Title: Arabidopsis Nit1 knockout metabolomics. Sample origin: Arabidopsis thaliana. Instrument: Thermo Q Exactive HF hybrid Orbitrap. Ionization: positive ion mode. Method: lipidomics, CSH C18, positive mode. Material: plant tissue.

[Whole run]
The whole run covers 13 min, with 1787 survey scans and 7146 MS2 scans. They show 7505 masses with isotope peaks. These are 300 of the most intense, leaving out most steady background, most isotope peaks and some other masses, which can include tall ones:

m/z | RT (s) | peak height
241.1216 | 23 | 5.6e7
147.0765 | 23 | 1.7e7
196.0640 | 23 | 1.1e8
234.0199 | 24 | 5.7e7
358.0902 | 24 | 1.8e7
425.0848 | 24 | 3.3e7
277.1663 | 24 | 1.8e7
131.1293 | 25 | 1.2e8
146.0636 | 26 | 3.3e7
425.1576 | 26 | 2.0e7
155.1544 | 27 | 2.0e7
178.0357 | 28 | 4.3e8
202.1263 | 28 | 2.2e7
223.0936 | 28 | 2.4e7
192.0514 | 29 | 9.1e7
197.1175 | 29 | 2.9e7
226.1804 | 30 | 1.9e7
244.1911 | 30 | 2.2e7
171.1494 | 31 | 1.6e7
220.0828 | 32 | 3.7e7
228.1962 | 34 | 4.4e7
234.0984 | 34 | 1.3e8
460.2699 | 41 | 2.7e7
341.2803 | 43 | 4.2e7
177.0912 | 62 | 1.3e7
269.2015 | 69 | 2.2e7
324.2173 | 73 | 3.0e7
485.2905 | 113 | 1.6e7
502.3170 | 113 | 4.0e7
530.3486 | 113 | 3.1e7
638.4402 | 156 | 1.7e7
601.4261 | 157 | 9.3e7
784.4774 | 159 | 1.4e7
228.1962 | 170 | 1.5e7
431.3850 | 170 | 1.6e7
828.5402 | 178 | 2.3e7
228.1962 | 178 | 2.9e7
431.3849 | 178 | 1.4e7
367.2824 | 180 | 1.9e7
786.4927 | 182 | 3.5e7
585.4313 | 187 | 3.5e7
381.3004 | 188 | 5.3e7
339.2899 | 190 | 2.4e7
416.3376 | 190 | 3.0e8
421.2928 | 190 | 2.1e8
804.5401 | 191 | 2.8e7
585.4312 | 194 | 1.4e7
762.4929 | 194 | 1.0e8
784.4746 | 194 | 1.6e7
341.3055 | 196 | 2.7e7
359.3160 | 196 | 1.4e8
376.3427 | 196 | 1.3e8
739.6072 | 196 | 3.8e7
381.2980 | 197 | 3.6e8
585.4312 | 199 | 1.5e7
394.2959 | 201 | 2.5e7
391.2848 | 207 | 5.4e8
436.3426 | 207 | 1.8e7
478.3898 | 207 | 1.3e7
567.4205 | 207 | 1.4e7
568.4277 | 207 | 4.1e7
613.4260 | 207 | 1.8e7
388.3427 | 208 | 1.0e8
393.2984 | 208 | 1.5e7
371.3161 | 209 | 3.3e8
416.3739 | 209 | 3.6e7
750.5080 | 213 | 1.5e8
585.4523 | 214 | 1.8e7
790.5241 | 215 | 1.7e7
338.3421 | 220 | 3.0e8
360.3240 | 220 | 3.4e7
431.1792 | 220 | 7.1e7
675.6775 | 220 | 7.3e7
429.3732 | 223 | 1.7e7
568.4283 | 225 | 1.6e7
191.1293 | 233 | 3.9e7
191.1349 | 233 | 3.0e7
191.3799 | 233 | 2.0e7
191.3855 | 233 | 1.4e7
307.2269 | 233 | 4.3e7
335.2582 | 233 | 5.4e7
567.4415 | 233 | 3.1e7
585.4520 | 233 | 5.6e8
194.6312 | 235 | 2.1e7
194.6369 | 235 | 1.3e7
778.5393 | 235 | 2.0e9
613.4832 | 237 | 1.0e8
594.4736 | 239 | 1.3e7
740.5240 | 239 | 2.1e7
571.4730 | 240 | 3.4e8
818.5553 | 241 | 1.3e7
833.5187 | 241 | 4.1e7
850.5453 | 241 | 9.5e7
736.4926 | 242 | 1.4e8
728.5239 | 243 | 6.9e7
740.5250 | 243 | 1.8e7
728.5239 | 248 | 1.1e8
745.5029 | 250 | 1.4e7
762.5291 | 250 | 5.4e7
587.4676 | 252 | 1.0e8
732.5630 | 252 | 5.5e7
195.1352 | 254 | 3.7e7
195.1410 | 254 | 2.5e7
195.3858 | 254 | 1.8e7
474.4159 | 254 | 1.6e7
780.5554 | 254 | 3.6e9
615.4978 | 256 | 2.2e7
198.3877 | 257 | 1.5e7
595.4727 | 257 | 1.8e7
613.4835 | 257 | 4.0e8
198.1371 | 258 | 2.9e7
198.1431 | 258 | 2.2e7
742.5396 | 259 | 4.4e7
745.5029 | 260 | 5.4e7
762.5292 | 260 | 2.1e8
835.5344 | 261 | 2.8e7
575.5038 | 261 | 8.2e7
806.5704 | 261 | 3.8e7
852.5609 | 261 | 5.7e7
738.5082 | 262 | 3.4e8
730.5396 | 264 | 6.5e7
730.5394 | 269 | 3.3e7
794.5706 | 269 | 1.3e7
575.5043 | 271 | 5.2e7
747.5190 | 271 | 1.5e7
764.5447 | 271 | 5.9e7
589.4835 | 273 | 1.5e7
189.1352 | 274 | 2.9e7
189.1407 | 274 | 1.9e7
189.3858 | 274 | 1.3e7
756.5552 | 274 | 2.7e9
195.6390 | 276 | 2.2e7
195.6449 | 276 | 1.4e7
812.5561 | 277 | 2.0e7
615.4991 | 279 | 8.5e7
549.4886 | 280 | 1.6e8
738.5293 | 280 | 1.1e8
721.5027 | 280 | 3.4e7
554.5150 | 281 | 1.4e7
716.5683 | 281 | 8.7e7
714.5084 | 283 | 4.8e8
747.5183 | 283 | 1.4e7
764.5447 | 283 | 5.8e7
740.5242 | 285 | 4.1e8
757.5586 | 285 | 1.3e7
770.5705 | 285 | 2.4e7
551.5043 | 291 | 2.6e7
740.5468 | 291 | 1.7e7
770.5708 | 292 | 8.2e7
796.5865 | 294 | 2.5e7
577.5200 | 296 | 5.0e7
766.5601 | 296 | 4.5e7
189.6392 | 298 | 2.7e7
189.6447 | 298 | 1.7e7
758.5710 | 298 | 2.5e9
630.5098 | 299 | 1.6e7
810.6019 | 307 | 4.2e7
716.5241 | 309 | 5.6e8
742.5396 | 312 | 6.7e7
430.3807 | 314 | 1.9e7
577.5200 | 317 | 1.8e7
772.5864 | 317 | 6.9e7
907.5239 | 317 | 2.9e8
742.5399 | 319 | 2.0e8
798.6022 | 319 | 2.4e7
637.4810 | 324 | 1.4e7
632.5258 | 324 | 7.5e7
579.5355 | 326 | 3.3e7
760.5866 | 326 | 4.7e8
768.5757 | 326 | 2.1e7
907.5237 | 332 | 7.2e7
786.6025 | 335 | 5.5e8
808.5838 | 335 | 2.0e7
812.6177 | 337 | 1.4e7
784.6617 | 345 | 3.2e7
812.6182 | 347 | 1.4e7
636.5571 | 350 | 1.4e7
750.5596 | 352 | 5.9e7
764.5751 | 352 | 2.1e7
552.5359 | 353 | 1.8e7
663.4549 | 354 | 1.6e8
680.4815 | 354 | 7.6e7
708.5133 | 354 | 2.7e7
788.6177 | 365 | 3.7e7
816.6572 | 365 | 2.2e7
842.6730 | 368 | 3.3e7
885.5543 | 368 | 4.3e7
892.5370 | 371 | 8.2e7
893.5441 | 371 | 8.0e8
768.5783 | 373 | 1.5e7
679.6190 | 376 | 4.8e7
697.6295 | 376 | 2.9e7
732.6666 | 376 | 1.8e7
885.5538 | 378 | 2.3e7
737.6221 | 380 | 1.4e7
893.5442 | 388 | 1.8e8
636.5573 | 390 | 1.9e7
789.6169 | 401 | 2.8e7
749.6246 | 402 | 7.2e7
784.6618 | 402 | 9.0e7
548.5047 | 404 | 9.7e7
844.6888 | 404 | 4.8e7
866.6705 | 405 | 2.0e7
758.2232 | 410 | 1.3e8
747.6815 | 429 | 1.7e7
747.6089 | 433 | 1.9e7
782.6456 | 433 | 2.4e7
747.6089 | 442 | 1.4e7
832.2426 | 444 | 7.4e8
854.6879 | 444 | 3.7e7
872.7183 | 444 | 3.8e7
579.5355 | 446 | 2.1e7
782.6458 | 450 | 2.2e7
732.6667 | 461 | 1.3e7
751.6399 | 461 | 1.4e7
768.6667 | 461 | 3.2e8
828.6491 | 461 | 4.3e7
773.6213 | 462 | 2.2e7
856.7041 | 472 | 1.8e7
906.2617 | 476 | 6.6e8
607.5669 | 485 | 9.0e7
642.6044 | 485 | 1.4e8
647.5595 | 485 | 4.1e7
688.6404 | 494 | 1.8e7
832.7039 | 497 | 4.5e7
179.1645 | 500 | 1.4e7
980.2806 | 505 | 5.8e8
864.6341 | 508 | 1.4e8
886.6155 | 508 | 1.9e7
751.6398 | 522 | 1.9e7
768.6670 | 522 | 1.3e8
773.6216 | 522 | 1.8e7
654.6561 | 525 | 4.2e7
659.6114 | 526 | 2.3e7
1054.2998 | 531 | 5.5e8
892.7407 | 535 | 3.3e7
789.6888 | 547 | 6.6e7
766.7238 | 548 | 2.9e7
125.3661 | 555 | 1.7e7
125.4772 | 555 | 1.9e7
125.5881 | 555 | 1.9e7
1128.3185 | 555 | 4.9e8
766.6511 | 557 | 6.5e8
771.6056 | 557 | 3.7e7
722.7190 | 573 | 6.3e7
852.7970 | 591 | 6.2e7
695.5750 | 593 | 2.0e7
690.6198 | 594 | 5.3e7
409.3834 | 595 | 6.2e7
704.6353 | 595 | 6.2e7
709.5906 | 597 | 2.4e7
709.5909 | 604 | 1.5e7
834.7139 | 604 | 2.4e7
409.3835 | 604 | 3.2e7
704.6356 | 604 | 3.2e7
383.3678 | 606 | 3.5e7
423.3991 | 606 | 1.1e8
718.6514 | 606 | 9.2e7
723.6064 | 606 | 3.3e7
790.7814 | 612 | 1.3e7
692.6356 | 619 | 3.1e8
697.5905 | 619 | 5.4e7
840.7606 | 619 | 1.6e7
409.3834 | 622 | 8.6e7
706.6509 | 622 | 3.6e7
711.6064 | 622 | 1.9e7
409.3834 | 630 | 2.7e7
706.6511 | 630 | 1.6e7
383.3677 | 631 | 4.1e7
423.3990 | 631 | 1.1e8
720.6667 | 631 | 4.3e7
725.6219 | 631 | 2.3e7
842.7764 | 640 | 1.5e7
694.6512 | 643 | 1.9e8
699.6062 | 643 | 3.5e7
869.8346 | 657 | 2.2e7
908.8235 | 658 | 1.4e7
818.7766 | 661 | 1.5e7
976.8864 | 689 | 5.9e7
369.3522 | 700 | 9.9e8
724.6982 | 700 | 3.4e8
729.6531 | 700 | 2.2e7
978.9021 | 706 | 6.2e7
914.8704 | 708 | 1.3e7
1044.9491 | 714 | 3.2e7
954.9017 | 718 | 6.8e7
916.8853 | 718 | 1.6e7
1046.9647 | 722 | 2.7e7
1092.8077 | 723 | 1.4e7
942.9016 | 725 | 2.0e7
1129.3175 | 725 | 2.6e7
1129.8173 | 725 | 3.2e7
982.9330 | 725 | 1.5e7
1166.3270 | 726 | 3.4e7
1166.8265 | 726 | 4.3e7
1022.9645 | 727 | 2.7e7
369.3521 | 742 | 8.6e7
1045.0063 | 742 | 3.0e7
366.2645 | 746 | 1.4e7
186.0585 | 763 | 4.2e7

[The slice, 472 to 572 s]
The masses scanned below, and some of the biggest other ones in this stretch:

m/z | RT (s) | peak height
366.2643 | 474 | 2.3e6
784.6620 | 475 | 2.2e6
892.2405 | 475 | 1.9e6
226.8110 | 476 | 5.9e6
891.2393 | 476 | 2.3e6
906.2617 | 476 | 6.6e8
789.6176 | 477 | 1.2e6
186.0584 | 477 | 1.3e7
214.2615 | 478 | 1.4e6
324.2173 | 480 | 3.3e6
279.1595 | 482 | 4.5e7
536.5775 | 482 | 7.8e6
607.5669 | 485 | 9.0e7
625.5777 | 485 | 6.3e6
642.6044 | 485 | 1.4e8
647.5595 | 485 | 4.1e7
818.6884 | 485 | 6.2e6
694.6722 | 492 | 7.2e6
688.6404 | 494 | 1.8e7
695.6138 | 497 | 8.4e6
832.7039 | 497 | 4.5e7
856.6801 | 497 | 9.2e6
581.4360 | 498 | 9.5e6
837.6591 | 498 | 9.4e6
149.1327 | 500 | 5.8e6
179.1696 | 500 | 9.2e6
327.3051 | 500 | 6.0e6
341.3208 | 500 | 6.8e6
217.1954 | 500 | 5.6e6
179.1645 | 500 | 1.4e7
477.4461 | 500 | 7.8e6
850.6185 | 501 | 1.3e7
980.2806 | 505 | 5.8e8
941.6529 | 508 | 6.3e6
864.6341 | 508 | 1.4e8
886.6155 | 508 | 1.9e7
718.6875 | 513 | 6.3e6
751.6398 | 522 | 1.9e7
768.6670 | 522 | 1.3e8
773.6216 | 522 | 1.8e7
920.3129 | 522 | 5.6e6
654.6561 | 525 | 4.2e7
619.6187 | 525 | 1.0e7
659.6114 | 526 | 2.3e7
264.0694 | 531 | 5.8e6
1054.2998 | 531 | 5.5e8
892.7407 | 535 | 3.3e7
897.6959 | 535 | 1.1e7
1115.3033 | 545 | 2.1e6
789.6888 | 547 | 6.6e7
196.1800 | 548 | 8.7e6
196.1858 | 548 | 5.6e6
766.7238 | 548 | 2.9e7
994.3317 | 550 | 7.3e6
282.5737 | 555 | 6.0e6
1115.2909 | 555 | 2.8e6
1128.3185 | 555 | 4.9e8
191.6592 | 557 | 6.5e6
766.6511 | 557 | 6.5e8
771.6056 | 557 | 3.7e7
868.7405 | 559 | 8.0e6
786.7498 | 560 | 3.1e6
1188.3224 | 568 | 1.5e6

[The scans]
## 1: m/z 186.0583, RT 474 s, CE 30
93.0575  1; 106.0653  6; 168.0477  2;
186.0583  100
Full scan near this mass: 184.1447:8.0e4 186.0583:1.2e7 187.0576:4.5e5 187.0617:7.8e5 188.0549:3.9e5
Best ion formula, uncertain: C8H12NO2S+. This spectrum alone may not be enough to confirm it. Confidence 0.58.
Assigned peaks:
- 93.0575 C6H7N+•
- 106.0653 C7H8N+ loss of CH4O2S
- 168.0477 C8H10NOS+ loss of H2O
- 186.0583 C8H12NO2S+ (precursor)

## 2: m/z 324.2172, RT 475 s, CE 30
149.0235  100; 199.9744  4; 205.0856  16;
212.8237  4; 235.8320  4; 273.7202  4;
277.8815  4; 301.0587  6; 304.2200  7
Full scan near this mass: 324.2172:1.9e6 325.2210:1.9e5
[M+NH4]+ of C18H26O4; probably Dipentyl phthalate, CCCCCOC(=O)c1ccccc1C(=O)OCCCCC or a near isomer. Confidence 0.75. Likely class: Benzene and substituted derivatives. A better scan would help confirm this.
Assigned peaks:
- 149.0235 C8H5O3+

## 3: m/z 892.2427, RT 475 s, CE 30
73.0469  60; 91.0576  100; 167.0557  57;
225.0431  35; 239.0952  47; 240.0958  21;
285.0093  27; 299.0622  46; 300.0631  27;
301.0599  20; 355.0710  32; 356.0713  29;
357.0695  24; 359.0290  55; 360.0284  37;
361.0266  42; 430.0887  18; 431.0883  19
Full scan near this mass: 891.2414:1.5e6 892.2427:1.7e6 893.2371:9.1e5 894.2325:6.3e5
Reads as siloxane background ion. Confidence 0.95.

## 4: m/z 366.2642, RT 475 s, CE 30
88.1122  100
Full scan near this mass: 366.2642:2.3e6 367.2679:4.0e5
Best ion formula, uncertain: C21H36NO4+. Confidence 0.52.
Assigned peaks:
- 88.1122 C5H14N+

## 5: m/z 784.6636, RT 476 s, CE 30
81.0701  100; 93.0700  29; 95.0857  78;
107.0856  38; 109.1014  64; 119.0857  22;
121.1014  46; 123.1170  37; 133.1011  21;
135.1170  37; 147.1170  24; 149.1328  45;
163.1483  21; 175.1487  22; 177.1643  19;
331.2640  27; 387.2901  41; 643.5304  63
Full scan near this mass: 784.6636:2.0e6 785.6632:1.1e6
Best ion formula, uncertain: C53H86NO3+. Confidence 0.58.
Assigned peaks:
- 81.0701 C6H9+
- 93.0700 C7H9+
- 95.0857 C7H11+
- 107.0856 C8H11+
- 109.1014 C8H13+
- 119.0857 C9H11+
- 123.1170 C9H15+
- 133.1011 C10H13+
- 135.1170 C10H15+
- 147.1170 C11H15+
- 149.1328 C11H17+
- 163.1483 C12H19+
- 175.1487 C13H19+
- 177.1643 C13H21+
- 331.2640 C22H35O2+
- 387.2901 C25H39O3+

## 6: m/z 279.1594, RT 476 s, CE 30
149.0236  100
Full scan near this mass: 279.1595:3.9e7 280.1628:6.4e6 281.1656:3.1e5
Tentatively Dibutyl phthalate, CCCCOC(=O)c1ccccc1C(=O)OCCCC or a related isomer (C16H22O4, [M+H]+). Confidence 0.61. Likely class: Benzene and substituted derivatives.
Structure candidates for C16H22O4 [M+H]+, most likely first:
- Dibutyl phthalate, CCCCOC(=O)c1ccccc1C(=O)OCCCC 0.48
- Diisobutyl phthalate, CC(C)COC(=O)c1ccccc1C(=O)OCC(C)C 0.07
- Octyl hydrogen phthalate, CCCCCCCCOC(=O)c1ccccc1C(=O)O 0.06
- something else 0.39
Assigned peaks:
- 149.0236 C8H5O3+ loss of C8H18O

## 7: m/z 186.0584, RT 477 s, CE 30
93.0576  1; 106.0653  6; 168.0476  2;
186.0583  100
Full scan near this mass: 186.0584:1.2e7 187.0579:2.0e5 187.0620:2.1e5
Best ion formula, uncertain: C8H12NO2S+. This spectrum alone may not be enough to confirm it. Confidence 0.78.
Assigned peaks:
- 93.0576 C6H7N+•
- 106.0653 C7H8N+ loss of CH4O2S
- 168.0476 C8H10NOS+ loss of H2O
- 186.0583 C8H12NO2S+ (precursor)

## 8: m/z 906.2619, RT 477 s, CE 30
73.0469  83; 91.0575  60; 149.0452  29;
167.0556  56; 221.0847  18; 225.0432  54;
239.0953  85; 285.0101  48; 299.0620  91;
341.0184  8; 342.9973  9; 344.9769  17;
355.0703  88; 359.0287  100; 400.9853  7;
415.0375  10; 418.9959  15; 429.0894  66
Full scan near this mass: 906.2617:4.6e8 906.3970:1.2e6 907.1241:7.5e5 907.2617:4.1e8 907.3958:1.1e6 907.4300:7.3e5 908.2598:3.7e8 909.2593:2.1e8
Reads as siloxane background ion. Confidence 0.95.

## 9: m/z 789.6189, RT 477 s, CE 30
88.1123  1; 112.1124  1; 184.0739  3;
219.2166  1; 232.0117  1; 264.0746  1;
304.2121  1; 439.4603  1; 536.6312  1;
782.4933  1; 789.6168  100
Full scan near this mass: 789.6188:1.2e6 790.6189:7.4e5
Small ions: 112.1124 C7H14N+, 88.1123 C5H14N+. No formula scored well. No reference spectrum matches.

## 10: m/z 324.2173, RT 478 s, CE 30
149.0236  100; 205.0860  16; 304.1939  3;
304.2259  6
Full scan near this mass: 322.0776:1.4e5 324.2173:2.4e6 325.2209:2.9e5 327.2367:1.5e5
[M+NH4]+ of C18H26O4; probably Dipentyl phthalate, CCCCCOC(=O)c1ccccc1C(=O)OCCCCC or a near isomer. Confidence 0.83.
Assigned peaks:
- 149.0236 C8H5O3+

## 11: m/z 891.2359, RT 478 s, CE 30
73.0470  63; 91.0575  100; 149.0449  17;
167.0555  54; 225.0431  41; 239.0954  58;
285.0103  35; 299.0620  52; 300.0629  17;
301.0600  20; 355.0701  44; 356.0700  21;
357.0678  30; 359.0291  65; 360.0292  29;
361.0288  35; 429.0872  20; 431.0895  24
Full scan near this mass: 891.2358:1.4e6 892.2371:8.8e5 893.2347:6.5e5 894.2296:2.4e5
Reads as siloxane background ion. Confidence 0.95.

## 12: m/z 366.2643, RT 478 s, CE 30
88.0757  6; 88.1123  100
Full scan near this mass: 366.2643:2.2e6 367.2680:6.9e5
Best ion formula, uncertain: C21H36NO4+. Confidence 0.78.
Assigned peaks:
- 88.0757 C4H10NO+
- 88.1123 C5H14N+

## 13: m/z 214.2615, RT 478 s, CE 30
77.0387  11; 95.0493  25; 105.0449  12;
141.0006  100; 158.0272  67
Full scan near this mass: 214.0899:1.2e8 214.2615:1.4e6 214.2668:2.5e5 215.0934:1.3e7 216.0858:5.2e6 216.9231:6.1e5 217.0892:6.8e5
No formula scored well. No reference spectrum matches. The spectrum may be mixed.

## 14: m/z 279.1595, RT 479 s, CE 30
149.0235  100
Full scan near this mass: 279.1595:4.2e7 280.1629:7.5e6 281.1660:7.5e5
Tentatively Dibutyl phthalate, CCCCOC(=O)c1ccccc1C(=O)OCCCC or a related isomer (C16H22O4, [M+H]+). Confidence 0.61. Likely class: Benzene and substituted derivatives.
Structure candidates for C16H22O4 [M+H]+, most likely first:
- Dibutyl phthalate, CCCCOC(=O)c1ccccc1C(=O)OCCCC 0.48
- Diisobutyl phthalate, CC(C)COC(=O)c1ccccc1C(=O)OCC(C)C 0.06
- Octyl hydrogen phthalate, CCCCCCCCOC(=O)c1ccccc1C(=O)O 0.05
- Butyl isobutyl phthalate, CCCCOC(=O)c1ccccc1C(=O)OCC(C)C 0.03
- something else 0.38
Assigned peaks:
- 149.0235 C8H5O3+ loss of C8H18O

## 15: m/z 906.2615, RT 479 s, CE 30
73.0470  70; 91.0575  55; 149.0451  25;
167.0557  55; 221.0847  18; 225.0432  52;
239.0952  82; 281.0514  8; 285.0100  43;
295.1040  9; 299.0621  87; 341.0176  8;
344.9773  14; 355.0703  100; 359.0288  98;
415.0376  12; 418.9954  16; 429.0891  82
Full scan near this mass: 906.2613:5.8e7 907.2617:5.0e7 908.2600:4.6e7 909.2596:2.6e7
Reads as siloxane background ion. Confidence 0.95.

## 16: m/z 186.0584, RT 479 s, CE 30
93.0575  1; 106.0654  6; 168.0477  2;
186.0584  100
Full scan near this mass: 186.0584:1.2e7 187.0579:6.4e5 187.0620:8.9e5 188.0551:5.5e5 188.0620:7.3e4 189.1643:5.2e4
Best ion formula, uncertain: C8H12NO2S+. This spectrum alone may not be enough to confirm it. Confidence 0.82.
Assigned peaks:
- 93.0575 C6H7N+•
- 106.0654 C7H8N+ loss of CH4O2S
- 168.0477 C8H10NOS+ loss of H2O
- 186.0584 C8H12NO2S+ (precursor)

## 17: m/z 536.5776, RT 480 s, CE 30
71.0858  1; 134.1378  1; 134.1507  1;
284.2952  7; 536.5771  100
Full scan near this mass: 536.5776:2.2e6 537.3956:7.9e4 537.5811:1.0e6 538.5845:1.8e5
Best ion formula, uncertain: C36H74NO+. Confidence 0.83. Likely class: Fatty Acyls.
Assigned peaks:
- 71.0858 C5H11+
- 284.2952 C18H38NO+
- 536.5771 C36H74NO+ (precursor)

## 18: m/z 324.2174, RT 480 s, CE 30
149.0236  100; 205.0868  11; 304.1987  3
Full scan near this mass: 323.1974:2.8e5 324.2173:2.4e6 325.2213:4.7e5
[M+NH4]+ of C18H26O4; probably Dipentyl phthalate, CCCCCOC(=O)c1ccccc1C(=O)OCCCCC or a near isomer. Confidence 0.83.
Assigned peaks:
- 149.0236 C8H5O3+

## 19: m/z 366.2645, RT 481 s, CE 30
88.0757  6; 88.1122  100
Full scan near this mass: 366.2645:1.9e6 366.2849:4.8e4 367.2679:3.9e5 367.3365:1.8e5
Best ion formula, uncertain: C21H36NO4+. Confidence 0.88.
Assigned peaks:
- 88.0757 C4H10NO+
- 88.1122 C5H14N+

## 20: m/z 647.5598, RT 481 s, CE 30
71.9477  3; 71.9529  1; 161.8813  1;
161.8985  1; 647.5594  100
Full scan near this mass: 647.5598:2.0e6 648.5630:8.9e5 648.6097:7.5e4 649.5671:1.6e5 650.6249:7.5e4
The ion is C39H76NaO5+. Another ion of the same compound would help confirm this.

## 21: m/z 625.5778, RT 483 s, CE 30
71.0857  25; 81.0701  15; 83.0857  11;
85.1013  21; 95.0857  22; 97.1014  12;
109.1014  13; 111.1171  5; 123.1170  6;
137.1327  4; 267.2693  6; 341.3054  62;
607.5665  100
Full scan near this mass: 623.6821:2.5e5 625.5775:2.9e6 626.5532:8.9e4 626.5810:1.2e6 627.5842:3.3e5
Appears at about the same time as scan 20, and together they fit one molecule, C39H76O5, as [M+Na]+ there and [M+H]+ here. C39H76O5, [M+H]+: DG 18:0_18:0 or an isomer (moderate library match). Branching and the place of the chain on the backbone are not determined.
Assigned peaks:
- 71.0857 C5H11+
- 81.0701 C6H9+
- 83.0857 C6H11+
- 85.1013 C6H13+
- 95.0857 C7H11+
- 97.1014 C7H13+
- 109.1014 C8H13+
- 111.1171 C8H15+
- 123.1170 C9H15+
- 137.1327 C10H17+
- 267.2693 C18H35O+
- 607.5665 C39H75O4+ loss of H2O

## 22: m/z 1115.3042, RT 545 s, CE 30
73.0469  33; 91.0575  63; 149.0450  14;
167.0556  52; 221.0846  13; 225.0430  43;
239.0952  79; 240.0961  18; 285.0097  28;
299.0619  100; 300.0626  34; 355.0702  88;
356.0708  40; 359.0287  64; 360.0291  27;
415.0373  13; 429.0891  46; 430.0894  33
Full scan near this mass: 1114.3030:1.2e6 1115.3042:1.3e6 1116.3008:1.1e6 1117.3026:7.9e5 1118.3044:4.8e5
Reads as siloxane background ion. Confidence 0.95.

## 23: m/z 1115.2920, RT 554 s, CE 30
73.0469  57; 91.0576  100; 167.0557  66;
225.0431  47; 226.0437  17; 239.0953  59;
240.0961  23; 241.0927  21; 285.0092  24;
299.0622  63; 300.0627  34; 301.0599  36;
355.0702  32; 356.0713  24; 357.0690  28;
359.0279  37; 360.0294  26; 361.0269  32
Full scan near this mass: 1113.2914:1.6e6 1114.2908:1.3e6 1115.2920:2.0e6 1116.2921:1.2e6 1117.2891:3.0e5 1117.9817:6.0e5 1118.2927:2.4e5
Reads as siloxane background ion. Confidence 0.95.

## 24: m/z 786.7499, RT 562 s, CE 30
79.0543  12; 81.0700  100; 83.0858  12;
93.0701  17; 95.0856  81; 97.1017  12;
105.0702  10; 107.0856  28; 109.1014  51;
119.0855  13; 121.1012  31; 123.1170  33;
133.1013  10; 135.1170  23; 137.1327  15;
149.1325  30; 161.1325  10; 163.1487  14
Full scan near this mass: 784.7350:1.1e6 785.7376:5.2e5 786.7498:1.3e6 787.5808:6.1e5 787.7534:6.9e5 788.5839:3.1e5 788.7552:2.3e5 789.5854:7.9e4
Small ions: 163.1487 C12H19+, 161.1325 C12H17+, 149.1325 C11H17+, 137.1327 C10H17+, 135.1170 C10H15+, 133.1013 C10H13+, 123.1170 C9H15+, 119.0855 C9H11+, 109.1014 C8H13+, 107.0856 C8H11+, 105.0702 C8H9+, 97.1017 C7H13+, 95.0856 C7H11+, 93.0701 C7H9+, 83.0858 C6H11+, 81.0700 C6H9+, 79.0543 C6H7+. No formula scored well. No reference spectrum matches.

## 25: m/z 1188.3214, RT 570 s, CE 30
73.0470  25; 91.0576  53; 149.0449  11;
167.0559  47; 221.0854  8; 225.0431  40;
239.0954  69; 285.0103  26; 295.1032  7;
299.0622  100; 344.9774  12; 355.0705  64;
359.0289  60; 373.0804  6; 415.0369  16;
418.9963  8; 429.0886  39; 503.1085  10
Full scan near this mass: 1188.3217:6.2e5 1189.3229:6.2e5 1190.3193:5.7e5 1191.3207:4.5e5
Reads as siloxane background ion. Confidence 0.95.

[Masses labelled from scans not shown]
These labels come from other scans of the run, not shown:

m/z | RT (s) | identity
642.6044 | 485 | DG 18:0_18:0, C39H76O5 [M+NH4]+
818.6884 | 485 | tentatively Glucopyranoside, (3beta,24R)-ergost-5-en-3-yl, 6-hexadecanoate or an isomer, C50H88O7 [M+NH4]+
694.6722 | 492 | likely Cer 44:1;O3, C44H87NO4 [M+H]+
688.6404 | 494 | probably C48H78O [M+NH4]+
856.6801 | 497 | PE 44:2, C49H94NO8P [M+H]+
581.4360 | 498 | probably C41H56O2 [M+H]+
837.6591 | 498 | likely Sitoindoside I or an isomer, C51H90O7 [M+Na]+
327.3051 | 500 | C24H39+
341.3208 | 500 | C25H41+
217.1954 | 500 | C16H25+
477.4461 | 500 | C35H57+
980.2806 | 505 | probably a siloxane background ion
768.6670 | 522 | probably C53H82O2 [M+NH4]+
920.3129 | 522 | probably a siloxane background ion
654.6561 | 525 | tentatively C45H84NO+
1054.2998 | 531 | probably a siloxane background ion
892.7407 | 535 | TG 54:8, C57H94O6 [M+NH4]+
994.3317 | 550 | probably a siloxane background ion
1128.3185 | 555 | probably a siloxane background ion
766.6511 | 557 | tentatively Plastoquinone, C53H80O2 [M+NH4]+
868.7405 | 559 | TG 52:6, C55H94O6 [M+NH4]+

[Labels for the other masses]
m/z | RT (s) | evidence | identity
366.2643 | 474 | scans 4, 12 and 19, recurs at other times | tentatively C21H36NO4+ (perhaps background, or a peak's tail)
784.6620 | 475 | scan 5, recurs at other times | tentatively C53H86NO3+ (perhaps background, or a peak's tail)
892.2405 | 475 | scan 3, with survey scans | probably an isotope peak of 891.2393
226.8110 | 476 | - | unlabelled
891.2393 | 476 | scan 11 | probably a siloxane background ion
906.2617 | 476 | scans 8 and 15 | probably a siloxane background ion
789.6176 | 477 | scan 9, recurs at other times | unlabelled (perhaps background, or a peak's tail)
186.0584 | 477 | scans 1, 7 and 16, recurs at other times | tentatively C8H12NO2S+ (perhaps background, or a peak's tail)
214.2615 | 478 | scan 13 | unlabelled
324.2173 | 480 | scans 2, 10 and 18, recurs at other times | likely Dipentyl phthalate or an isomer, C18H26O4 [M+NH4]+, usually a lab contaminant (perhaps background, or a peak's tail)
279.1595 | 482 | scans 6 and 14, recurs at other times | tentatively Dibutyl phthalate or an isomer, C16H22O4 [M+H]+, usually a lab contaminant (perhaps background, or a peak's tail)
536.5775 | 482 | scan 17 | tentatively C36H74NO+
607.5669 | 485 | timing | probably [M+H-H2O]+ of the molecule that gives 642.6044 (DG 18:0_18:0)
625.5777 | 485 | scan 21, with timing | probably [M+H]+ of the molecule that gives 642.6044 (DG 18:0_18:0)
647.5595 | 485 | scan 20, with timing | probably [M+Na]+ of the molecule that gives 642.6044 (DG 18:0_18:0)
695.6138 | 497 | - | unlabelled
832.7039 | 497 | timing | probably [M+NH4]+ of the molecule that gives 837.6591 (likely Sitoindoside I or an isomer)
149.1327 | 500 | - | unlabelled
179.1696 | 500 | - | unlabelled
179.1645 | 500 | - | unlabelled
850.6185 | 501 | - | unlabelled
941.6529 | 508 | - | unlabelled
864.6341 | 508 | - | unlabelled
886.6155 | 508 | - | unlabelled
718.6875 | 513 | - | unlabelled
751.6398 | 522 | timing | probably [M+H]+ of the molecule that gives 768.6670 (C53H82O2)
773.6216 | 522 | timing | probably [M+Na]+ of the molecule that gives 768.6670 (C53H82O2)
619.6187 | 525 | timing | probably [M+H-H2O]+ of the molecule that gives 654.6561 (tentatively C45H80O)
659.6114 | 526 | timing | probably [M+Na]+ of the molecule that gives 654.6561 (tentatively C45H80O)
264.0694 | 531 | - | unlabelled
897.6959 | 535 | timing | probably [M+Na]+ of the molecule that gives 892.7407 (TG 54:8)
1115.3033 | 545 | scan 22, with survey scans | probably an isotope peak of 1114.3026
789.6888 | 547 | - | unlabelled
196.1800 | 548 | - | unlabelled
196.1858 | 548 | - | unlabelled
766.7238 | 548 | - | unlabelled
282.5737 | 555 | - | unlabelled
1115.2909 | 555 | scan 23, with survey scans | probably an isotope peak of 1114.2921
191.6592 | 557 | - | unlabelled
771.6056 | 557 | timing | probably [M+Na]+ of the molecule that gives 766.6511 (tentatively Plastoquinone)
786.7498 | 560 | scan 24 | unlabelled
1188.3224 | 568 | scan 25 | probably a siloxane background ion

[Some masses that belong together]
- At 485 s, 4 masses probably come from one molecule, DG 18:0_18:0 (C39H76O5): 642.6044 [M+NH4]+, 625.5777 [M+H]+, 647.5595 [M+Na]+ and 607.5669 [M+H-H2O]+.
- At 498 s, 2 masses probably come from one molecule, likely Sitoindoside I or an isomer (C51H90O7): 837.6591 [M+Na]+ and 832.7039 [M+NH4]+.
- At 522 s, 3 masses probably come from one molecule, C53H82O2: 768.6670 [M+NH4]+, 751.6398 [M+H]+ and 773.6216 [M+Na]+.
- At 525 s, 3 masses probably come from one molecule, C45H80O: 654.6561 [M+NH4]+, 659.6114 [M+Na]+ and 619.6187 [M+H-H2O]+.
- At 535 s, 2 masses probably come from one molecule, TG 54:8 (C57H94O6): 892.7407 [M+NH4]+ and 897.6959 [M+Na]+.
- At 557 s, 2 masses probably come from one molecule, tentatively Plastoquinone (C53H80O2): 766.6511 [M+NH4]+ and 771.6056 [M+Na]+.